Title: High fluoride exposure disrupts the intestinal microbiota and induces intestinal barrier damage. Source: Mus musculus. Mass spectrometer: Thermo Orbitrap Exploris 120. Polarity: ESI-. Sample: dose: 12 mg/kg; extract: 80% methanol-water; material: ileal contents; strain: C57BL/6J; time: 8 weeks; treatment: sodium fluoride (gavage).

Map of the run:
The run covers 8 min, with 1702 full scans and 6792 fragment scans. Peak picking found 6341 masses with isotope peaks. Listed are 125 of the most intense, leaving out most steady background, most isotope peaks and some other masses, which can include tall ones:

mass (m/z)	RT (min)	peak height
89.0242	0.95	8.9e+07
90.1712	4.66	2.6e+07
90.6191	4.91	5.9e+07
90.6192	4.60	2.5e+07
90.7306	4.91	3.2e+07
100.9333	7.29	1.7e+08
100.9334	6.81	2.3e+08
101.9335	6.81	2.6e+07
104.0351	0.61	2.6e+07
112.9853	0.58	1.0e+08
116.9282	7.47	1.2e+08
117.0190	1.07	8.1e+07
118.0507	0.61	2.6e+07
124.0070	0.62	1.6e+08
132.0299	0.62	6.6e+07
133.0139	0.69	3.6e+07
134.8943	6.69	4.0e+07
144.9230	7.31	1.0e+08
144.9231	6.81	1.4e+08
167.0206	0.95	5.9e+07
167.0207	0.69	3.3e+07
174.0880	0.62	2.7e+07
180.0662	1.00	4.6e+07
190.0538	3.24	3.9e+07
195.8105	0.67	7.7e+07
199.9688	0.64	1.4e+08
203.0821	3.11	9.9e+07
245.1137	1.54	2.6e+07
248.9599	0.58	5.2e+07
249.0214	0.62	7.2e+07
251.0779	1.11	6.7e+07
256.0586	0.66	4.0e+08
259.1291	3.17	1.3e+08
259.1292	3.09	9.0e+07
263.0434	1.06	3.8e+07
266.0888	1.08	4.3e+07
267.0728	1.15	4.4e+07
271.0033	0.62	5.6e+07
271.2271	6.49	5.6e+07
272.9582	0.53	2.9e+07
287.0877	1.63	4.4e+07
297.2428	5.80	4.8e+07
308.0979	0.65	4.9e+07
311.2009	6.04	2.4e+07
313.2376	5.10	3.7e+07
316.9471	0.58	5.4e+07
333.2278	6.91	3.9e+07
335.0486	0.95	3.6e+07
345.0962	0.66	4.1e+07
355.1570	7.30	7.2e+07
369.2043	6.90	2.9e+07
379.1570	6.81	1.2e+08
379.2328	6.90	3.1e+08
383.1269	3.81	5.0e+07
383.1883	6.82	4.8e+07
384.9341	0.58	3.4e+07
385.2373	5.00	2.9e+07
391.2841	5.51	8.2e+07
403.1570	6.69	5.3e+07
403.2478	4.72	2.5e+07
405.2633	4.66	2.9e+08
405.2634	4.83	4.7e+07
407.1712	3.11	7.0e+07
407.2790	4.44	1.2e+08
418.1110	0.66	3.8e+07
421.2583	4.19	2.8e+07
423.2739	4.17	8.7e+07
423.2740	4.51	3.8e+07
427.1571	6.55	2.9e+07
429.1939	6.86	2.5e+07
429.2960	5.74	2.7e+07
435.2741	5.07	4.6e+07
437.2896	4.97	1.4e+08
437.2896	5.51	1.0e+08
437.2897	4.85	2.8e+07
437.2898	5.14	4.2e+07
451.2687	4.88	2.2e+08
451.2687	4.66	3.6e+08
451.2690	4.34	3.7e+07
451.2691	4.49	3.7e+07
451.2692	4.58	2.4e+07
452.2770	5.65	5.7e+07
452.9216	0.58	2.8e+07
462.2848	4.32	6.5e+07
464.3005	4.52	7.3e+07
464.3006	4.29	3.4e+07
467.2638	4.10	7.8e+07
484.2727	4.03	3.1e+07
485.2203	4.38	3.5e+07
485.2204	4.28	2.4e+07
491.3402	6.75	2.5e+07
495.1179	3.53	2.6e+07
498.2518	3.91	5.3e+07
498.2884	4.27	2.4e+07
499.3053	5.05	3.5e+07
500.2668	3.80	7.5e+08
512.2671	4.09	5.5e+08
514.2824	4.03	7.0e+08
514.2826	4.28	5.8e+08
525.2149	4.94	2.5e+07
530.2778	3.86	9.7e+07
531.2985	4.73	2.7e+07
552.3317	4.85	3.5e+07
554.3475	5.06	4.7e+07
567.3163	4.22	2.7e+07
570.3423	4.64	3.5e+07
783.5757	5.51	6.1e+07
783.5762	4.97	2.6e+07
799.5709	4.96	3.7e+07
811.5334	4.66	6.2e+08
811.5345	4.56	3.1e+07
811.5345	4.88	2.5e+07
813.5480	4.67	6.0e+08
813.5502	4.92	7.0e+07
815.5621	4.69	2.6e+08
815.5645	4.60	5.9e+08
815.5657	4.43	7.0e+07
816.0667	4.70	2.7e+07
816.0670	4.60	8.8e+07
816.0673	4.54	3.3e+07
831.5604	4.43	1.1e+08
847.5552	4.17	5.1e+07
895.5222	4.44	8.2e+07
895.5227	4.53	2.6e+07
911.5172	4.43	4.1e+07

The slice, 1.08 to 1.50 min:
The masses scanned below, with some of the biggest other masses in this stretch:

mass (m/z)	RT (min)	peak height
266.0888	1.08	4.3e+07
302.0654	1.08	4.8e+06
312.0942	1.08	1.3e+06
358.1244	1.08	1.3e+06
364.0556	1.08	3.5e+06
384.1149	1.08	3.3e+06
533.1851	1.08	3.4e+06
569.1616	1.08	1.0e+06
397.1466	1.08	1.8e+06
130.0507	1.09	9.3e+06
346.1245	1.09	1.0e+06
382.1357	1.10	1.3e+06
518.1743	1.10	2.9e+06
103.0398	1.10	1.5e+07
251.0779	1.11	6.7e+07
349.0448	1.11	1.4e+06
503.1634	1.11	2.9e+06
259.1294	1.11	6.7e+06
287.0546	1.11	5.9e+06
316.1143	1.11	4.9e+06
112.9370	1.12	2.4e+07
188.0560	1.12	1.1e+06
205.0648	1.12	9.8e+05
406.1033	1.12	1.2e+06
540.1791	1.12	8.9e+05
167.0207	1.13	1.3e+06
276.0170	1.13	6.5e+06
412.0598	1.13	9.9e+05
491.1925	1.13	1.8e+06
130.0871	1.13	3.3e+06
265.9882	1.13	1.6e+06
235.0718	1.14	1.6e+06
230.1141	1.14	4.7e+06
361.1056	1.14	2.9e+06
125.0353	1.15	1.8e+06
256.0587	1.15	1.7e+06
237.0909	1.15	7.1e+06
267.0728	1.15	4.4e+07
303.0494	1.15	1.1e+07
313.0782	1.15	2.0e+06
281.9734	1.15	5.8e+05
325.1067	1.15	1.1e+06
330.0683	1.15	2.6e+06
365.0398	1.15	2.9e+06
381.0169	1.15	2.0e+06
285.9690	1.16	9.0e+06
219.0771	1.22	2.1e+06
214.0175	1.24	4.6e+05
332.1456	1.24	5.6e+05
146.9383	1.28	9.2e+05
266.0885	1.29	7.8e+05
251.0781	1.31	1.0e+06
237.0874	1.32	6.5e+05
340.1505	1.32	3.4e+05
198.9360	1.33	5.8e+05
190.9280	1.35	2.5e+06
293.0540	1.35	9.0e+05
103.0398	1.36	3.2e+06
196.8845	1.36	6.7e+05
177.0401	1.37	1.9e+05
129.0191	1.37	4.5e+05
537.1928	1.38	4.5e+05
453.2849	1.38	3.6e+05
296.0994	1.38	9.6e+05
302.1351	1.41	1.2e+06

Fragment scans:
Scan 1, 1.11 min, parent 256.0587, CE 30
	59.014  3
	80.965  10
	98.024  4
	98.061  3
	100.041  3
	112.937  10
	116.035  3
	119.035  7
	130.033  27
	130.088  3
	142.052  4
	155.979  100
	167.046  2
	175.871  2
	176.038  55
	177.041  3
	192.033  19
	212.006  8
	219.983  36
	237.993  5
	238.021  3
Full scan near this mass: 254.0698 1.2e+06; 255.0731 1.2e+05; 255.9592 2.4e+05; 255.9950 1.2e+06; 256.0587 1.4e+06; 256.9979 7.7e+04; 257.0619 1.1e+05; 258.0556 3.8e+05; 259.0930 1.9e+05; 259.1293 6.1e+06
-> Tentative composition C8H15ClNO6-. The call may need more than this one scan. Much of the strong signal is not assigned to this ion.

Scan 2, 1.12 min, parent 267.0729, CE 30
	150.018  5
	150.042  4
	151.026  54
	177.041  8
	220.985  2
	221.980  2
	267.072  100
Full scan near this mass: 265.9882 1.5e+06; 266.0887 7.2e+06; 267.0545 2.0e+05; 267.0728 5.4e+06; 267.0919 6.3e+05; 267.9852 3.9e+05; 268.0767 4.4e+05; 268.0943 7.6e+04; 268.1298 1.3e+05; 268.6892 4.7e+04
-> Composition C10H11N4O5-; not identified further. Class: Purine nucleosides.
Annotated peaks: 151.026 = C5H3N4O2-; 177.041 = C7H5N4O2- loss of C3H6O3; 267.072 = precursor

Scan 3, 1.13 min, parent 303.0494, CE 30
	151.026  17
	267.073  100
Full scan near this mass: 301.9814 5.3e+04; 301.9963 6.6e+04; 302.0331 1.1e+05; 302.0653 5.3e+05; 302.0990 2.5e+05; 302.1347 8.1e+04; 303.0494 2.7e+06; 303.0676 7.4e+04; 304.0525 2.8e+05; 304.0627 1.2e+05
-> Comes out with scan 2, and the two masses fit one molecule, C10H12N4O5, as [M-H]- there and [M+Cl]- here. That would make the ion C10H12ClN4O5-.
Annotated peaks: 151.026 = C5H3N4O2-; 267.073 = C10H11N4O5- loss of HCl
Possible structures for C10H12N4O5 [M+Cl]- (probability): 0.18 O=c1[nH]c(=O)c2ncn(C3CC(O)C(CO)O3)c2[nH]1; 0.09 O=c1[nH]c(=O)n(C2CC(O)C(CO)O2)c2nc[nH]c12; 0.06 xanthosine, O=c1nc(O)c2c(ncn2C2CC(O)C(CO)O2)[nH]1; 0.04 O=c1c2ncn(C3CC(O)C(CO)O3)c2ncn1O; 0.04 O=c1[nH]c2ncn(C3CC(O)C(CO)O3)c(=O)c2[nH]1; 0.59 other

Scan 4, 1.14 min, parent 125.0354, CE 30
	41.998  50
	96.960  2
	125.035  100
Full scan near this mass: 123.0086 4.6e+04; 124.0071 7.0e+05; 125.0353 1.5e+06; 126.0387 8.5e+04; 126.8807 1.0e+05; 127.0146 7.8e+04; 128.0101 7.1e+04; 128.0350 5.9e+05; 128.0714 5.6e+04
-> Likely formula C5H6N2O2 ([M-H]-, ion C5H5N2O2-).
Annotated peaks: 41.998 = CNO- loss of C4H5NO; 125.035 = precursor
Possible structures for C5H6N2O2 [M-H]- (probability): 0.30 Thymine, Cc1cnc(O)nc1O; 0.12 6-methyl-1H-pyrimidine-2,4-dione, Cc1cc(=O)[nH]c(=O)[nH]1; 0.07 4-ethenyl-5-hydroxy-1,3-dihydroimidazol-2-one, C=Cc1[nH]c(=O)[nH]c1O; 0.51 other

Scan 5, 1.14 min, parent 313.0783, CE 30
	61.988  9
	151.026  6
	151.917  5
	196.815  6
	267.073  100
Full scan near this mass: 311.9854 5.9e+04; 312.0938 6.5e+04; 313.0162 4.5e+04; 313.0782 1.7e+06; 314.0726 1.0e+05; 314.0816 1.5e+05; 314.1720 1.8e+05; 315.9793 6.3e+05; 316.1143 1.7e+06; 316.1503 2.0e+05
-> Elutes with scan 3, and together they fit one molecule, C10H12N4O5, as [M+Cl]- there and [M+HCOO]- here. The ion is then C11H13N4O7-.
Annotated peaks: 151.026 = C5H3N4O2-; 267.073 = C10H11N4O5- loss of CH2O2

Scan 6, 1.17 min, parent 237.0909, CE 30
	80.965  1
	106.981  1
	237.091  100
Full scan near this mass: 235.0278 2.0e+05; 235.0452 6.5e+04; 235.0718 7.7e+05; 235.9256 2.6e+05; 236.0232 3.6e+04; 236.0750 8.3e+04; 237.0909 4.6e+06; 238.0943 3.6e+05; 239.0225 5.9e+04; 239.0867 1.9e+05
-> Likely formula C8H18N2O4S ([M-H]-, ion C8H17N2O4S-).
Annotated peaks: 80.965 = HO3S-; 106.981 = C2H3O3S-; 237.091 = precursor

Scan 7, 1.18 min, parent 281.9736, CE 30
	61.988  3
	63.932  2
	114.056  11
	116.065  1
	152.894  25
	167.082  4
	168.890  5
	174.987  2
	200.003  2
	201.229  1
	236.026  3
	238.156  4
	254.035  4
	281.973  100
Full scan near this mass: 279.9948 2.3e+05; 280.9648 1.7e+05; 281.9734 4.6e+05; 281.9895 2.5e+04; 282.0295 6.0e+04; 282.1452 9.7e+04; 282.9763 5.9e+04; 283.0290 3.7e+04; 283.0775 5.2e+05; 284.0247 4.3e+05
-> No formula scored well. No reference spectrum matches.

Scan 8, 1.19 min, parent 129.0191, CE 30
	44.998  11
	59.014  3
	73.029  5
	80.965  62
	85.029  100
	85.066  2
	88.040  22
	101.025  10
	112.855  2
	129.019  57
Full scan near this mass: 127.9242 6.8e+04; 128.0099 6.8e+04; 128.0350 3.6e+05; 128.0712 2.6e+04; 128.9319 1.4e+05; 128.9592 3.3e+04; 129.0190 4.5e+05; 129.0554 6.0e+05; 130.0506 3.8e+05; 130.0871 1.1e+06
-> Likely formula C5H6O4 ([M-H]-, ion C5H5O4-).
Annotated peaks: 44.998 = CHO2- loss of C4H4O2; 73.029 = C3H5O2- loss of C2O2; 85.029 = C4H5O2- loss of CO2; 101.025 = C4H5O3- loss of CO; 129.019 = precursor
Possible structures for C5H6O4 [M-H]- (probability): 0.07 2-methyl-3,4-dioxobutanoic acid, CC(C(=O)O)C(=O)C=O; 0.06 Citraconic acid, CC(=CC(=O)O)C(=O)O; 0.87 other

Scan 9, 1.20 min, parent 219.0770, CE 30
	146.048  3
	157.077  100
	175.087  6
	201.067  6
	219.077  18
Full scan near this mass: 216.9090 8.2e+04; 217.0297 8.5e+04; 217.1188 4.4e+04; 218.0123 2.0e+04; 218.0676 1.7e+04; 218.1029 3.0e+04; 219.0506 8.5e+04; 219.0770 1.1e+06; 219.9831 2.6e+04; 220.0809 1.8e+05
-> Likely formula C11H12N2O3 ([M-H]-, ion C11H11N2O3-).
Annotated peaks: 157.077 = C10H9N2- loss of CH2O3; 175.087 = C10H11N2O- loss of CO2; 201.067 = C11H9N2O2- loss of H2O; 219.077 = precursor
Possible structures for C11H12N2O3 [M-H]- (probability): 0.30 O=C(O)C1CC2(O)c3ccccc3NC2N1; 0.20 Oxindolylalanine, NC(CC1C(=O)Nc2ccccc21)C(=O)O; 0.06 O=C(O)C1CC2c3ccccc3NOC2N1; 0.44 other

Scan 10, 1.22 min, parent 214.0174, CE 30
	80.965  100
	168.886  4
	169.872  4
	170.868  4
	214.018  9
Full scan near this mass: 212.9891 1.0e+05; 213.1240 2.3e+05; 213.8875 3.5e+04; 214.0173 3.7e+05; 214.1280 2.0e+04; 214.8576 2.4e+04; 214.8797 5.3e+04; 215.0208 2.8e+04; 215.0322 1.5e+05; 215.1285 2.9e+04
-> Likely formula C8H9NO4S ([M-H]-, ion C8H8NO4S-).
Annotated peaks: 80.965 = HO3S-; 214.018 = precursor

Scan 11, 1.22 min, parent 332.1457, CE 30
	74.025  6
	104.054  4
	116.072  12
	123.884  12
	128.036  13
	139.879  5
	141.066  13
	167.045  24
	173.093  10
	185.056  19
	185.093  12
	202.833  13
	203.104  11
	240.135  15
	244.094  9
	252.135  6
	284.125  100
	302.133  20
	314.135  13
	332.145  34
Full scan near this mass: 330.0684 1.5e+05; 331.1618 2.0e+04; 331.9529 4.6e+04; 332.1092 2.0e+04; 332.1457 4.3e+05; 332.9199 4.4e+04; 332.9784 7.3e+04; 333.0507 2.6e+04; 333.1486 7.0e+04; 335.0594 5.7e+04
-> Likely formula C13H23N3O7 ([M-H]-, ion C13H22N3O7-).
Annotated peaks: 74.025 = C2H4NO2-; 116.072 = C5H10NO2-; 128.036 = C5H6NO3-; 141.066 = C6H9N2O2-; 167.045 = C7H7N2O3-; 173.093 = C7H13N2O3-; 185.056 = C7H9N2O4-; 185.093 = C8H13N2O3-; 203.104 = C8H15N2O4-; 240.135 = C11H18N3O3- loss of C2H4O4; 244.094 = C9H14N3O5- loss of C4H8O2; 252.135 = C12H18N3O3- loss of CH4O4; 284.125 = C12H18N3O5- loss of CH4O2; 314.135 = C13H20N3O6- loss of H2O; 332.145 = precursor
Possible structures for C13H23N3O7 [M-H]- (probability): 0.13 Glu-Ser-Val, CC(C)C(NC(=O)C(CO)NC(=O)C(N)CCC(=O)O)C(=O)O; 0.87 other

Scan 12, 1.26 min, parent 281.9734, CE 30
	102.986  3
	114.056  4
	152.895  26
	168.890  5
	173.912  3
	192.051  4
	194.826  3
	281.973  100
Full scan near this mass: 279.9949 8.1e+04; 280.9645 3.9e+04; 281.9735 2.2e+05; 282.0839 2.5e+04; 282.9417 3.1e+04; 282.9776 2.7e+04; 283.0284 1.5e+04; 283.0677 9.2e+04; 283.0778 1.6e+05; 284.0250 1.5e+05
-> Reads as inorganic or metal-containing ion.

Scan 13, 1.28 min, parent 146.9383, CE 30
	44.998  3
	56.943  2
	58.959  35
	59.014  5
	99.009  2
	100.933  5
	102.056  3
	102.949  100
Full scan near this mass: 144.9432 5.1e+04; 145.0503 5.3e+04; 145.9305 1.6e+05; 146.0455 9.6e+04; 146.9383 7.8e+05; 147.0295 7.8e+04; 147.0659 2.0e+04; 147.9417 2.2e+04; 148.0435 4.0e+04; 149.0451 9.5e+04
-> Reads as iron adduct ion (FeC2H3O4-).

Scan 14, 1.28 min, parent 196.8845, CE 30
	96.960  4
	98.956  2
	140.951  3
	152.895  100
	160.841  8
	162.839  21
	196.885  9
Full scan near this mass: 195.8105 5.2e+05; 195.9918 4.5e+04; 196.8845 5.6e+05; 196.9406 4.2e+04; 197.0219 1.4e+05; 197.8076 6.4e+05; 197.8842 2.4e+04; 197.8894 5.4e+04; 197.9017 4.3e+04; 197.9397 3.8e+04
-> Reads as inorganic or metal-containing ion.

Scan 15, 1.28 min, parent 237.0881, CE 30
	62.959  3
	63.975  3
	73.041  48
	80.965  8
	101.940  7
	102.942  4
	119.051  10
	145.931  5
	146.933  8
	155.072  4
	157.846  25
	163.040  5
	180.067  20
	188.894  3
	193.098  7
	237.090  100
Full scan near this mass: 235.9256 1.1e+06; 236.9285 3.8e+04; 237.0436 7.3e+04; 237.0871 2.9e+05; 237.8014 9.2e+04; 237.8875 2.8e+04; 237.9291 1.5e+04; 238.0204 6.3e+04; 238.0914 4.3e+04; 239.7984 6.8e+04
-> Losses from the precursor: CO2 to 193.098. No formula scored well. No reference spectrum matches.

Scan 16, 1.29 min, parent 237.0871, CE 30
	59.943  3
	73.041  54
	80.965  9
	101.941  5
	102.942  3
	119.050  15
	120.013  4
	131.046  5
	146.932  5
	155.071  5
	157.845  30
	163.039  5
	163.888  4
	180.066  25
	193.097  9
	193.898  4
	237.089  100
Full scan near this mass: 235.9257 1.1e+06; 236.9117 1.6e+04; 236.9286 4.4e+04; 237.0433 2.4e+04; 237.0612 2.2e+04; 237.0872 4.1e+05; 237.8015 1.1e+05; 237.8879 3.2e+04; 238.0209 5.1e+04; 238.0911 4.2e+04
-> Losses from the precursor: CO2 to 193.097. No formula scored well. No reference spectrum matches.

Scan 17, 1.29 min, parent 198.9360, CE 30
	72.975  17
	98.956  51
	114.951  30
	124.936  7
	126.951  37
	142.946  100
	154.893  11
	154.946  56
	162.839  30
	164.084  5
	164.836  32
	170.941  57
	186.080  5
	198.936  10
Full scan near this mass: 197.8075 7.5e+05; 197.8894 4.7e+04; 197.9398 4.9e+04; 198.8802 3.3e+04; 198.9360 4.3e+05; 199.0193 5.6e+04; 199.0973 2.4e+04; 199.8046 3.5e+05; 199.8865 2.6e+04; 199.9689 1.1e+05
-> Reads as inorganic or metal-containing ion.

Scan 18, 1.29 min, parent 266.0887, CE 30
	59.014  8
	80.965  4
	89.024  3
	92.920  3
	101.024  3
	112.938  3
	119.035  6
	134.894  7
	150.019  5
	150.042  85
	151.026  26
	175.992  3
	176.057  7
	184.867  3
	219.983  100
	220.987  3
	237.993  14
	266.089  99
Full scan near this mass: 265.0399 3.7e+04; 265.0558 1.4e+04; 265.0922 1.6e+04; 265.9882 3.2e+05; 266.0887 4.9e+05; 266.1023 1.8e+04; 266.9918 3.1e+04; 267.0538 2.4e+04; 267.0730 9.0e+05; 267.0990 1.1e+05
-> Composition C10H12N5O4-; not identified further.

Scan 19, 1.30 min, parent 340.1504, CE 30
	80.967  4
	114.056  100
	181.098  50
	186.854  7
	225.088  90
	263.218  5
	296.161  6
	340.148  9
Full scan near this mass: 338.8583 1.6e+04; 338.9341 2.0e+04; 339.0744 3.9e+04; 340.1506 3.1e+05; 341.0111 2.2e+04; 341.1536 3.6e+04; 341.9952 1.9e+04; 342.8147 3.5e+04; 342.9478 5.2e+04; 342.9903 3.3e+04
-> Composition C15H22N3O6-; not identified further.
Annotated peaks: 114.056 = C5H8NO2-; 181.098 = C9H13N2O2-; 225.088 = C10H13N2O4-; 296.161 = C14H22N3O4- loss of CO2; 340.148 = precursor

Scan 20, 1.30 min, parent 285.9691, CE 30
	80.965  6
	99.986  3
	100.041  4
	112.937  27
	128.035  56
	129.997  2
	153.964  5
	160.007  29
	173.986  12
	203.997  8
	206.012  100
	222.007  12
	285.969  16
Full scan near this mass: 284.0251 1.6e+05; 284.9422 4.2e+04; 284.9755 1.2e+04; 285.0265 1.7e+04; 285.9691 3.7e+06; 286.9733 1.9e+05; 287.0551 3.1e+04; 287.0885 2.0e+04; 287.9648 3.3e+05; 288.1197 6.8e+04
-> Losses from the precursor: SO3 to 206.012. Ranked ion formulas (unconfirmed): C6H8NO8S2-, score 0.71. The first would be C6H9NO8S2 as [M-H]-. Under C6H8NO8S2-: assigned product ions: 222.007 C6H8NO6S-, 206.012 C6H8NO5S-, 203.997 C6H6NO5S-, 173.986 C5H4NO4S-, 160.007 C5H6NO3S-, 153.964 C2H4NO3S2-, 128.035 C5H6NO3-, 112.937 HO3S2-, 80.965 HO3S-. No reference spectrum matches.

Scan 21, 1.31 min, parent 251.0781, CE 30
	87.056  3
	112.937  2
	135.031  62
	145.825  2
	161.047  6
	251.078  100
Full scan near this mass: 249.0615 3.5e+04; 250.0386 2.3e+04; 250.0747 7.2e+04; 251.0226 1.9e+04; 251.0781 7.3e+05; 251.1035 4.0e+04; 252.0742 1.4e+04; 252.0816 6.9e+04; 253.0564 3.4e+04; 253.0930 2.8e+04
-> [M-H]- of C10H12N4O4; best candidate, uncertain: Deoxyinosine, O=c1[nH]cnc2c1ncn2C1CC(O)C(CO)O1. Class: Purine nucleosides.
Annotated peaks: 87.056 = C3H7N2O-; 135.031 = C5H3N4O-; 161.047 = C7H5N4O- loss of C3H6O3; 251.078 = precursor
Possible structures for C10H12N4O4 [M-H]- (probability): 0.65 Deoxyinosine, O=c1[nH]cnc2c1ncn2C1CC(O)C(CO)O1; 0.35 other

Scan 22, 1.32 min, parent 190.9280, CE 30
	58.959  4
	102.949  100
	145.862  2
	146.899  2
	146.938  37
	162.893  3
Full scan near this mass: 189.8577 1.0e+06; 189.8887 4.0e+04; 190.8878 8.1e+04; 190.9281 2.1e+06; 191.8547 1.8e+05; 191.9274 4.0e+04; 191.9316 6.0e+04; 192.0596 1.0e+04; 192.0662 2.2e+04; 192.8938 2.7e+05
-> Reads as inorganic or metal-containing ion.

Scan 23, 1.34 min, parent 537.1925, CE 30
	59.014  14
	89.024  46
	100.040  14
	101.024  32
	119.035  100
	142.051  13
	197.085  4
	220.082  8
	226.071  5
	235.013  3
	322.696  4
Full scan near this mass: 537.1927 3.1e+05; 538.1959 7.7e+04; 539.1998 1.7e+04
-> Tentative composition C21H33N2O14-.
Annotated peaks: 59.014 = C2H3O2-; 89.024 = C3H5O3-; 100.040 = C4H6NO2-; 101.024 = C4H5O3-; 119.035 = C4H7O4-; 142.051 = C6H8NO3-; 220.082 = C8H14NO6-; 226.071 = C10H12NO5-

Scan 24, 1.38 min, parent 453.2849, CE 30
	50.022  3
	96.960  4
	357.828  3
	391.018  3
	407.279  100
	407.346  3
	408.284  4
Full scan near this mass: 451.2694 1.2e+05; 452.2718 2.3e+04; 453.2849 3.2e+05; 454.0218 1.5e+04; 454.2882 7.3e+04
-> Composition C25H41O7-; not identified further. Class: Steroids and steroid derivatives.
Annotated peaks: 407.279 = C24H39O5- loss of CH2O2

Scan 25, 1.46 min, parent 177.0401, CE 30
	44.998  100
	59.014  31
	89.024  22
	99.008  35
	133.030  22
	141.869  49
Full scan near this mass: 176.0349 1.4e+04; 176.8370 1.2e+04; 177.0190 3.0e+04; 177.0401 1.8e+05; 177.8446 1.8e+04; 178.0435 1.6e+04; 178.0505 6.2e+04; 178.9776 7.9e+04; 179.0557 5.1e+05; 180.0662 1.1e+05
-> Composition C6H9O6-; not identified further.
Annotated peaks: 44.998 = CHO2-; 59.014 = C2H3O2-; 89.024 = C3H5O3- loss of C3H4O3; 99.008 = C4H3O3- loss of C2H6O3

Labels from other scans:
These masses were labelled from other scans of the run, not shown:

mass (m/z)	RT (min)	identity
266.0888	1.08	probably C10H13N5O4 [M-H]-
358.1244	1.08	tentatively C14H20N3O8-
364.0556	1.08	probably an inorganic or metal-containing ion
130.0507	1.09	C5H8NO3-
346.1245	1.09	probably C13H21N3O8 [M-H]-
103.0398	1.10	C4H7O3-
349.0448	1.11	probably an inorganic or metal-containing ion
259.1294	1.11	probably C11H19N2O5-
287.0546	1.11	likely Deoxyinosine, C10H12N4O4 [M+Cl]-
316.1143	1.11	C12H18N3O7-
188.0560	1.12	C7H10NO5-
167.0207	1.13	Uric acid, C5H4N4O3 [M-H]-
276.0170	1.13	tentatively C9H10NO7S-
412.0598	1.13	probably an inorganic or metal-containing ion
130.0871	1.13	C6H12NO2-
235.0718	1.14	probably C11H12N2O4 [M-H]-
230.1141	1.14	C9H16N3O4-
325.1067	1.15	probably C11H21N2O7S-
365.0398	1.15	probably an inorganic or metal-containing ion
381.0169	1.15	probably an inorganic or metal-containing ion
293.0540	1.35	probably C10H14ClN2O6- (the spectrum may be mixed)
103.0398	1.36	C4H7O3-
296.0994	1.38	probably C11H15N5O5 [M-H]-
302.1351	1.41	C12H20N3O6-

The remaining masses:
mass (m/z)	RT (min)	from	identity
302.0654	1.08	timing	probably [M+Cl]- of the molecule that gives 266.0888 (C10H13N5O4)
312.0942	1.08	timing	probably [M+HCOO]- of the molecule that gives 266.0888 (C10H13N5O4)
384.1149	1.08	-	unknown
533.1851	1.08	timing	probably [2M-H]- of the molecule that gives 266.0888 (C10H13N5O4)
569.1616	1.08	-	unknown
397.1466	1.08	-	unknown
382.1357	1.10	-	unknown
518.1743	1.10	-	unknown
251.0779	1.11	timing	probably [M-H]- of the molecule that gives 287.0546 (likely Deoxyinosine)
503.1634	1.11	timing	probably [2M-H]- of the molecule that gives 287.0546 (likely Deoxyinosine)
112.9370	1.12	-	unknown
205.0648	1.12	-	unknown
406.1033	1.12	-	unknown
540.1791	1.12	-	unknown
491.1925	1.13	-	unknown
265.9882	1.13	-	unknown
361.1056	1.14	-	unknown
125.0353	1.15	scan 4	probably C5H6N2O2 [M-H]-
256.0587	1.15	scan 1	tentatively C8H15ClNO6- (the spectrum may be mixed)
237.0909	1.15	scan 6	probably C8H18N2O4S [M-H]-
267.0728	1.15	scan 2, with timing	probably [M-H]- of the molecule that gives 303.0494 (C10H12N4O5)
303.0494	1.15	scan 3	probably C10H12N4O5 [M+Cl]-
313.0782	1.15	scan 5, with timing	probably [M+HCOO]- of the molecule that gives 303.0494 (C10H12N4O5)
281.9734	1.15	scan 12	probably an inorganic or metal-containing ion
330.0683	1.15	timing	probably [M+NO3]- of the molecule that gives 303.0494 (C10H12N4O5)
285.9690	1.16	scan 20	unknown
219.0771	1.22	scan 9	probably C11H12N2O3 [M-H]-
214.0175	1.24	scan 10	probably C8H9NO4S [M-H]-
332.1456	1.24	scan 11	probably C13H23N3O7 [M-H]-
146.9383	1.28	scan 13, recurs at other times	probably an iron adduct ion (perhaps background, or a peak's tail)
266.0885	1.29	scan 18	probably C10H12N5O4-
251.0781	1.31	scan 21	tentatively Deoxyinosine, C10H12N4O4 [M-H]-
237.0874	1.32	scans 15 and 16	unknown
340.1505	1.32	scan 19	C15H22N3O6-
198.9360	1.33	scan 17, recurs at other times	probably an inorganic or metal-containing ion (perhaps background, or a peak's tail)
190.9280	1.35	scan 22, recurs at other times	probably an inorganic or metal-containing ion (perhaps background, or a peak's tail)
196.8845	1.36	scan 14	probably an inorganic or metal-containing ion
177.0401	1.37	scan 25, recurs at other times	C6H9O6- (perhaps background, or a peak's tail)
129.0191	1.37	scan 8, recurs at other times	probably C5H6O4 [M-H]- (perhaps background, or a peak's tail)
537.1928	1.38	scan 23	tentatively C21H33N2O14-
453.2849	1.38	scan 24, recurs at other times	C25H41O7- (perhaps background, or a peak's tail)

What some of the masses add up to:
- At 1.08 min, 4 masses probably come from one molecule, C10H13N5O4: 266.0888 [M-H]-, 312.0942 [M+HCOO]-, 302.0654 [M+Cl]- and 533.1851 [2M-H]-.
- At 1.11 min, 3 masses probably come from one molecule, likely Deoxyinosine (C10H12N4O4): 287.0546 [M+Cl]-, 251.0779 [M-H]- and 503.1634 [2M-H]-.
- At 1.15 min, 4 masses probably come from one molecule, C10H12N4O5: 303.0494 [M+Cl]-, 267.0728 [M-H]-, 313.0782 [M+HCOO]- and 330.0683 [M+NO3]-.